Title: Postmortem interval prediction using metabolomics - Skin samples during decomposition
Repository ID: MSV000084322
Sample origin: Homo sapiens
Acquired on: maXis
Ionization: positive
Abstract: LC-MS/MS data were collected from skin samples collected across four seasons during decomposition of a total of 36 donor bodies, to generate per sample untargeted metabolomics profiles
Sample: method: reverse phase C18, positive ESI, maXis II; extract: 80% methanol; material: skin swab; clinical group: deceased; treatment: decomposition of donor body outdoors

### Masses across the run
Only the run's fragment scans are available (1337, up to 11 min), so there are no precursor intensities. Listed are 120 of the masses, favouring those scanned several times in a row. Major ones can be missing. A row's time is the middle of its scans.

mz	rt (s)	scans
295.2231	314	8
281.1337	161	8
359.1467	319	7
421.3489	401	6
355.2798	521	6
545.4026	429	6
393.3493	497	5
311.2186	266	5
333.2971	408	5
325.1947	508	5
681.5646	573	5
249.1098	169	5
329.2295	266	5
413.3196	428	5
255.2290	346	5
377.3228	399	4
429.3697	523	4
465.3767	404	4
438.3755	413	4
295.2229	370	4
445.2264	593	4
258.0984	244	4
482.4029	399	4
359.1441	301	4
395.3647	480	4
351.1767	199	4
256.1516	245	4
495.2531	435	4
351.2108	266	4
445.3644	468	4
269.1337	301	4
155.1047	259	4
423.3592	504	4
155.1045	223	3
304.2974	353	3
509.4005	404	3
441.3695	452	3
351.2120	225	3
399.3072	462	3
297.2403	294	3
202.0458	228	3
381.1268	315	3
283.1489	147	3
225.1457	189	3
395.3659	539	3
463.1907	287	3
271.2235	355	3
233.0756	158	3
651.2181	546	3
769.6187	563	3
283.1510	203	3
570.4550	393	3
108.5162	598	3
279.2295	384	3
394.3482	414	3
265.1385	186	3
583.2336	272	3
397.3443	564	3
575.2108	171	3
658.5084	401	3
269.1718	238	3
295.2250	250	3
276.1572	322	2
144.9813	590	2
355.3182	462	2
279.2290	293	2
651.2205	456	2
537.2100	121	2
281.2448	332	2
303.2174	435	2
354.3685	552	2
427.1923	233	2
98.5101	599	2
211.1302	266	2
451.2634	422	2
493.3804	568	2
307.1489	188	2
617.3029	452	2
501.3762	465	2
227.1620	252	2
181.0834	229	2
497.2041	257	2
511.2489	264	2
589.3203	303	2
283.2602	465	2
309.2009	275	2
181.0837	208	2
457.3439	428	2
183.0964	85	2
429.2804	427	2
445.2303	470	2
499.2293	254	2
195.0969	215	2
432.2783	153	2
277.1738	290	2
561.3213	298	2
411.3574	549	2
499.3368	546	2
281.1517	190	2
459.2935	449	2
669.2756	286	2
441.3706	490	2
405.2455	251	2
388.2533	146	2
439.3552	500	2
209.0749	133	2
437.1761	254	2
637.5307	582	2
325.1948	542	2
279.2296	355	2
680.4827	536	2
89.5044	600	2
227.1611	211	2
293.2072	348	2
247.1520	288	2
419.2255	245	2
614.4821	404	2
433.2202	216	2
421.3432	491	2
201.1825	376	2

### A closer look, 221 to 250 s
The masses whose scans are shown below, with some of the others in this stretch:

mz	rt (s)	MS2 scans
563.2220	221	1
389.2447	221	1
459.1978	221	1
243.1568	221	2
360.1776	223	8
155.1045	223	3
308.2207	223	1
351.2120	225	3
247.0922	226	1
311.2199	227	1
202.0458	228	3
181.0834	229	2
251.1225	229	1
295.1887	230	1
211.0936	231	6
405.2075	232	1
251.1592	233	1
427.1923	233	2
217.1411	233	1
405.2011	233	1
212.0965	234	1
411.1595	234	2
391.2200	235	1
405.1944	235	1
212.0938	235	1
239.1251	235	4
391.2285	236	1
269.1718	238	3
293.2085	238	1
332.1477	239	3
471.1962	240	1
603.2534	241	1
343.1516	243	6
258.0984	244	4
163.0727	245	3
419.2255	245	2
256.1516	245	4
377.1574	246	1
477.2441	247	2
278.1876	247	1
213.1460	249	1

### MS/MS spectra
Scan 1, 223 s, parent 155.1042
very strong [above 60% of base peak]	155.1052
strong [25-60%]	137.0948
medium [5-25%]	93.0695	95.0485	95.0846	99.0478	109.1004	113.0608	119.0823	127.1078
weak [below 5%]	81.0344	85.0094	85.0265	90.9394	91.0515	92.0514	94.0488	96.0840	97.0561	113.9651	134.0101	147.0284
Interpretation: Candidate ion formulas, none certain: C7H16NaO2+ 0.19. Neutral losses: H2O to 137.0948, CH2O2 to 109.1004, C2H4O2 to 95.0846.

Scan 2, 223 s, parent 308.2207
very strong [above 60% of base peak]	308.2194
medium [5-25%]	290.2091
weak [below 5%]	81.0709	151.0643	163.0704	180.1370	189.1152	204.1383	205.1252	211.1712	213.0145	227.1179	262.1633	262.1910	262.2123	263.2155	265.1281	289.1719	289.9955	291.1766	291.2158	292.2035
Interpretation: Ion formula probably C18H30NO3+.

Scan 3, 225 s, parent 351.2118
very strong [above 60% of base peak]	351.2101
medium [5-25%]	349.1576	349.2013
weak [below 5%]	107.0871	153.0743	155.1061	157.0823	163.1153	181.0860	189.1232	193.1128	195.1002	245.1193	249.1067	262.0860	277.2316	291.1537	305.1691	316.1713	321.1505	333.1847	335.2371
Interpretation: Neutral losses: C2H6O to 305.1691. By mass alone: 107.0871 C8H11+.

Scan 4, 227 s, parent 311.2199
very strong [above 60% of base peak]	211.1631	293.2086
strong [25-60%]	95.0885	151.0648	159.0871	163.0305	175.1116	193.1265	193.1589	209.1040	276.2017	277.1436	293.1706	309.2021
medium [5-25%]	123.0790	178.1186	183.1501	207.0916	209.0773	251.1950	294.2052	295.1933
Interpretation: Ion formula probably C18H31O4+. A better scan would help confirm this. Much of the strong signal is not assigned to this ion.

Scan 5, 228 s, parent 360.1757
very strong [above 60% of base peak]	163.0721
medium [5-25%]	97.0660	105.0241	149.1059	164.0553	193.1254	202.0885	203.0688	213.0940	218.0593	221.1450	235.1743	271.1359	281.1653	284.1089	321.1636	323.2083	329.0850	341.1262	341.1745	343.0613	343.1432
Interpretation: The ion is C20H26NO5+. A better scan would help confirm this. Much of the strong signal is not assigned to this ion.

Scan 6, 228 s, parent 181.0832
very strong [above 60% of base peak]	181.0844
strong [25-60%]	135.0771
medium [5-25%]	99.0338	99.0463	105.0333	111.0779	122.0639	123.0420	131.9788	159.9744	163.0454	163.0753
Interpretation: The ion is C10H13O3+. A better scan would help confirm this.

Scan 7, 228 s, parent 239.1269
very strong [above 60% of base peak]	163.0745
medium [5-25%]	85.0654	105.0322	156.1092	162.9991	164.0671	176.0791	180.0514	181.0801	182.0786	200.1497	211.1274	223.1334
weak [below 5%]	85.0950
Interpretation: Likely formula C13H18O4 ([M+H]+, ion C13H19O4+). A better scan would help confirm this. (p = 0.93).
Peak assignments:
- 85.0654: C5H9O+ (C8H10O3 lost)
- 105.0322: C7H5O+ (C6H14O3 lost)
- 163.0745: C10H11O2+ (C3H8O2 lost)

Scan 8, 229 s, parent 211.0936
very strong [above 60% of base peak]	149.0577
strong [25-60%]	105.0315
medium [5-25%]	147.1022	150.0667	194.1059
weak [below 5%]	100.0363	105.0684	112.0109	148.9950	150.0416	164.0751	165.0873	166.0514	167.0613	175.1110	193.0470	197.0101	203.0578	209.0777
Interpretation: Ion formula probably C11H15O4+. A better scan would help confirm this. Much of the strong signal is not assigned to this ion.

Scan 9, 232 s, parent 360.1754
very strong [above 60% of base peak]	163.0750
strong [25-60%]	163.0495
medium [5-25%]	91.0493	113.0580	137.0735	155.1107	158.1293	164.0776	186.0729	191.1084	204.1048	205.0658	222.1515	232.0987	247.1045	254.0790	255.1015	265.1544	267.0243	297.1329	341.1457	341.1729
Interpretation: Likely formula C20H25NO5 ([M+H]+, ion C20H26NO5+). A better scan would help confirm this. (p = 0.72).
Peak assignments:
- 163.0750: C10H11O2+ (C10H15NO3 lost)
- 191.1084: C12H15O2+ (C8H11NO3 lost)
- 232.0987: C13H14NO3+ (C7H12O2 lost)
- 255.1015: C16H15O3+ (C4H11NO2 lost)

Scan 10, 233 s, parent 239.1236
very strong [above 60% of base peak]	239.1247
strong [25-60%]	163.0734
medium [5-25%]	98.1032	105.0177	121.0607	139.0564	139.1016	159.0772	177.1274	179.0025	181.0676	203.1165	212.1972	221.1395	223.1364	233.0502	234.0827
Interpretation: Ion formula probably C11H20NaO4+. This ion alone may not settle the call.

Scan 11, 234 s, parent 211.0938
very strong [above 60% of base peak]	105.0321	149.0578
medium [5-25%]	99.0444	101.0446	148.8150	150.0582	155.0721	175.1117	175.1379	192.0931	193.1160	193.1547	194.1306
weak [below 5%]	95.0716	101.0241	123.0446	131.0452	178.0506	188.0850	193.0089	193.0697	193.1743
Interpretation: Ion formula probably C11H15O4+. A better scan would help confirm this. Much of the strong signal is not assigned to this ion.

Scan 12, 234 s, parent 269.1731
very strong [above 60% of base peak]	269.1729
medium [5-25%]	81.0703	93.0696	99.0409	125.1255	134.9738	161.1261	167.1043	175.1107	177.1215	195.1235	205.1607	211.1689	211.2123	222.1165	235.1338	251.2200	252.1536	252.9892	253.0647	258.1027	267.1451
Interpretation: The ion is C15H25O4+. A better scan would help confirm this.

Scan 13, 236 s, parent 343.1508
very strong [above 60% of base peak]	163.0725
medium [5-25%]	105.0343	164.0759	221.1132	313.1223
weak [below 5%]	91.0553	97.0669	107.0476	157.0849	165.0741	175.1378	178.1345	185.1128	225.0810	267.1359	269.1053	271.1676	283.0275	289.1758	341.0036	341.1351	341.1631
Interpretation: Ion formula probably C20H23O5+. Much of the strong signal is not assigned to this ion.

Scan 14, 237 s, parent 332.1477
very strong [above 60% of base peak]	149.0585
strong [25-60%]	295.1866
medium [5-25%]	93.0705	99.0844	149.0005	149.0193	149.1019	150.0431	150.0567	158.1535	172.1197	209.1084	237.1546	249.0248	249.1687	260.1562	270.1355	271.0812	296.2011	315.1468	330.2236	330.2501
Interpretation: The ion is C18H22NO5+. A better scan would help confirm this. (p = 0.90).
Peak assignments:
- 93.0705: C7H9+
- 149.0585: C9H9O2+ (C9H13NO3 lost)
- 150.0567: C8H8NO2+ (C10H14O3 lost)
Possible structures for C18H18O5 [M+NH4]+ (probability):
- Diethylene glycol dibenzoate, O=C(OCCOCCOC(=O)c1ccccc1)c1ccccc1, p=0.11
- none of these, p=0.89

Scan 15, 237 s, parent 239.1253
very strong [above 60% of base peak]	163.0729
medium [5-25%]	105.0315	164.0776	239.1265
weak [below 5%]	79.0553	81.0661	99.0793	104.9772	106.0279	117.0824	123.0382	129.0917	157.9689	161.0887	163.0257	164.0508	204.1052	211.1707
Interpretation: The ion is C13H19O4+. A better scan would help confirm this. Much of the strong signal is not assigned to this ion.

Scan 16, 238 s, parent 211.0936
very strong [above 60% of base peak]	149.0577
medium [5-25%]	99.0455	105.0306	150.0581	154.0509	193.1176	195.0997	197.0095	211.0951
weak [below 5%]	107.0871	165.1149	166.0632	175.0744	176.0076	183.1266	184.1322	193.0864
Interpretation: The ion is C11H15O4+. A better scan would help confirm this. Much of the strong signal is not assigned to this ion.

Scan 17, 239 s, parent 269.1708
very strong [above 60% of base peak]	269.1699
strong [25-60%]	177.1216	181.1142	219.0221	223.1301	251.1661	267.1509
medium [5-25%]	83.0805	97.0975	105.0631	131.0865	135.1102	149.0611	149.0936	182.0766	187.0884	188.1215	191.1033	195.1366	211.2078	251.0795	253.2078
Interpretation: Neutral losses: C2H6O to 223.1301.

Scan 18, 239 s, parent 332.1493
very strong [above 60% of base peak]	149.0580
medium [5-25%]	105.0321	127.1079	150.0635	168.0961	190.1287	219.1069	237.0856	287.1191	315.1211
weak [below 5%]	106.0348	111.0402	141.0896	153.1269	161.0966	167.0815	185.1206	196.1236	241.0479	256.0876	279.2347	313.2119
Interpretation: Likely formula C18H18O5 ([M+NH4]+, ion C18H22NO5+). A better scan would help confirm this. (p = 0.71).
Peak assignments:
- 105.0321: C7H5O+
- 141.0896: C8H13O2+ (C10H9NO3 lost)
- 149.0580: C9H9O2+ (C9H13NO3 lost)
- 161.0966: C11H13O+ (C7H9NO4 lost)
- 315.1211: C18H19O5+ (NH3 lost)
Possible structures for C18H18O5 [M+NH4]+ (probability):
- Diethylene glycol dibenzoate, O=C(OCCOCCOC(=O)c1ccccc1)c1ccccc1, p=0.32
- none of these, p=0.68

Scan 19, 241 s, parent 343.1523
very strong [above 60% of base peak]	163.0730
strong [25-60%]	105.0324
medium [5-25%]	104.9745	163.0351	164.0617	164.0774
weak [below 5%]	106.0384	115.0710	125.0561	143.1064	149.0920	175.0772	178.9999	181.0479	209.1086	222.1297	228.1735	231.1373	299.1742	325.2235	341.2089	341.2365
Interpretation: The ion is C20H23O5+. A better scan would help confirm this. Much of the strong signal is not assigned to this ion.

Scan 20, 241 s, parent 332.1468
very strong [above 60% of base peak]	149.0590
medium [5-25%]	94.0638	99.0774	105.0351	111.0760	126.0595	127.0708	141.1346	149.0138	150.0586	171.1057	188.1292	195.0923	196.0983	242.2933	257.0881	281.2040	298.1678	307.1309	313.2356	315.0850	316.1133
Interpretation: Ion formula probably C18H22NO5+. A better scan would help confirm this. Much of the strong signal is not assigned to this ion.

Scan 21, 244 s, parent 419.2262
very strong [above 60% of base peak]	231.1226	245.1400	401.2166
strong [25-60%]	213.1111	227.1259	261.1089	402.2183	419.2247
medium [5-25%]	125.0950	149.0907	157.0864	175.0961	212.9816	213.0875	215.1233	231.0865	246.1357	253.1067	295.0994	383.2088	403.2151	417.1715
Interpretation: Ion formula probably C20H35O9+.
Peak assignments:
- 125.0950: C8H13O+
- 157.0864: C8H13O3+
- 175.0961: C8H15O4+
- 213.1111: C11H17O4+
- 227.1259: C12H19O4+ (C8H16O5 lost)
- 231.0865: C10H15O6+ (C10H20O3 lost)
- 231.1226: C11H19O5+ (C9H16O4 lost)
- 245.1400: C12H21O5+ (C8H14O4 lost)
- 295.0994: C11H19O9+ (C9H16 lost)
- 383.2088: C20H31O7+ (2 H2O lost)
- 401.2166: C20H33O8+ (H2O lost)
- 419.2247: precursor

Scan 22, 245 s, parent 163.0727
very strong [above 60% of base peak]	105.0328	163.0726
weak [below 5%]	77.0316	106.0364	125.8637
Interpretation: Ion formula probably C8H12NaO2+.

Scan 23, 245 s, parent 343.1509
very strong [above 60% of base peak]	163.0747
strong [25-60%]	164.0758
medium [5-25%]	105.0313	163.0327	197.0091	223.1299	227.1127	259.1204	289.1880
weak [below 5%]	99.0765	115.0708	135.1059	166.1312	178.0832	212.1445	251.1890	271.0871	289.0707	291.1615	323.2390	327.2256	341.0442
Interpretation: Likely Di(propylene glycol) dibenzoate, CC(COCC(C)OC(=O)c1ccccc1)OC(=O)c1ccccc1 (C20H22O5, [M+H]+). (p = 0.79).
Peak assignments:
- 163.0747: C10H11O2+ (*CC(C)OC(=O)c1ccccc1)
Possible structures for C20H22O5 [M+H]+ (probability):
- Di(propylene glycol) dibenzoate, CC(COCC(C)OC(=O)c1ccccc1)OC(=O)c1ccccc1, p=0.79
- none of these, p=0.21

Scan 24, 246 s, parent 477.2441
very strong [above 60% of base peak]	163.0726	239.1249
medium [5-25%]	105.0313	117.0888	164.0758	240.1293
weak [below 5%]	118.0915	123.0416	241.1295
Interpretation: Ion formula probably C26H37O8+. This ion alone may not settle the call. Much of the strong signal is not assigned to this ion.

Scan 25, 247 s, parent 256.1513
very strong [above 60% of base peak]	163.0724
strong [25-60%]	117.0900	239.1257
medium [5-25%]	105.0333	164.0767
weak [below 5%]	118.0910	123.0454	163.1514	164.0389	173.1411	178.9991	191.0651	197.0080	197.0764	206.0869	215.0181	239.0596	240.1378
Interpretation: The ion is C13H22NO4+. A better scan would help confirm this. Much of the strong signal is not assigned to this ion.

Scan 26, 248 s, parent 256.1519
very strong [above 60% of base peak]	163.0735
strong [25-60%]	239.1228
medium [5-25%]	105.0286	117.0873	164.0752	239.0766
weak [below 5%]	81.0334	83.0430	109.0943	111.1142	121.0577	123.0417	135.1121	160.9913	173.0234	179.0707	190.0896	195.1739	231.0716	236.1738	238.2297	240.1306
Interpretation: The ion is C13H22NO4+. A better scan would help confirm this. Much of the strong signal is not assigned to this ion.

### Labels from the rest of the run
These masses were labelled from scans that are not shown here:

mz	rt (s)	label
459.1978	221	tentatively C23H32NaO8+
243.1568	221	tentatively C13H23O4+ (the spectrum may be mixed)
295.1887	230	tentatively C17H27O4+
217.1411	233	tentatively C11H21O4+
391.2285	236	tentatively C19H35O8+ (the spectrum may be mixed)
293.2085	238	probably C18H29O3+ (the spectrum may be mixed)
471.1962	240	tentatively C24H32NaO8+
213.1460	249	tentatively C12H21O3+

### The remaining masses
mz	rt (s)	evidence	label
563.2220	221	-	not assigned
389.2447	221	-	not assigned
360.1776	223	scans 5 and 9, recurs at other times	probably C20H25NO5 [M+H]+ (perhaps background, or a peak's tail)
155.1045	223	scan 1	not assigned
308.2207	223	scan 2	tentatively C18H30NO3+
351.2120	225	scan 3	not assigned
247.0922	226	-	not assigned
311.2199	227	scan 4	tentatively C18H31O4+ (the spectrum may be mixed)
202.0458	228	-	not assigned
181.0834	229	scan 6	probably C10H13O3+
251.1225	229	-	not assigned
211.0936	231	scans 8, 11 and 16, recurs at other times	tentatively C11H15O4+ (the spectrum may be mixed) (perhaps background, or a peak's tail)
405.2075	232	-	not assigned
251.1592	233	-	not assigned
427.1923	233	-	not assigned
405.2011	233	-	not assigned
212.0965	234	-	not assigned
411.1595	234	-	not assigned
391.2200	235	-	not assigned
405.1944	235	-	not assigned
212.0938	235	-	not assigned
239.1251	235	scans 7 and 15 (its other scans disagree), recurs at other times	probably C13H18O4 [M+H]+ (perhaps background, or a peak's tail)
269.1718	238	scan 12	probably C15H25O4+
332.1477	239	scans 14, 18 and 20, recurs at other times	probably C18H18O5 [M+NH4]+ (perhaps background, or a peak's tail)
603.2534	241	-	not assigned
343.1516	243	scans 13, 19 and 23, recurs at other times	likely Di(propylene glycol) dibenzoate, C20H22O5 [M+H]+, usually a lab contaminant (perhaps background, or a peak's tail)
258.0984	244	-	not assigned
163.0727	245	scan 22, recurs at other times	tentatively C8H12NaO2+ (perhaps background, or a peak's tail)
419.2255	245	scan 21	tentatively C20H35O9+
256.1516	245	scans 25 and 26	probably C13H22NO4+ (the spectrum may be mixed)
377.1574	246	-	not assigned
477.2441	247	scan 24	tentatively C26H37O8+ (the spectrum may be mixed)
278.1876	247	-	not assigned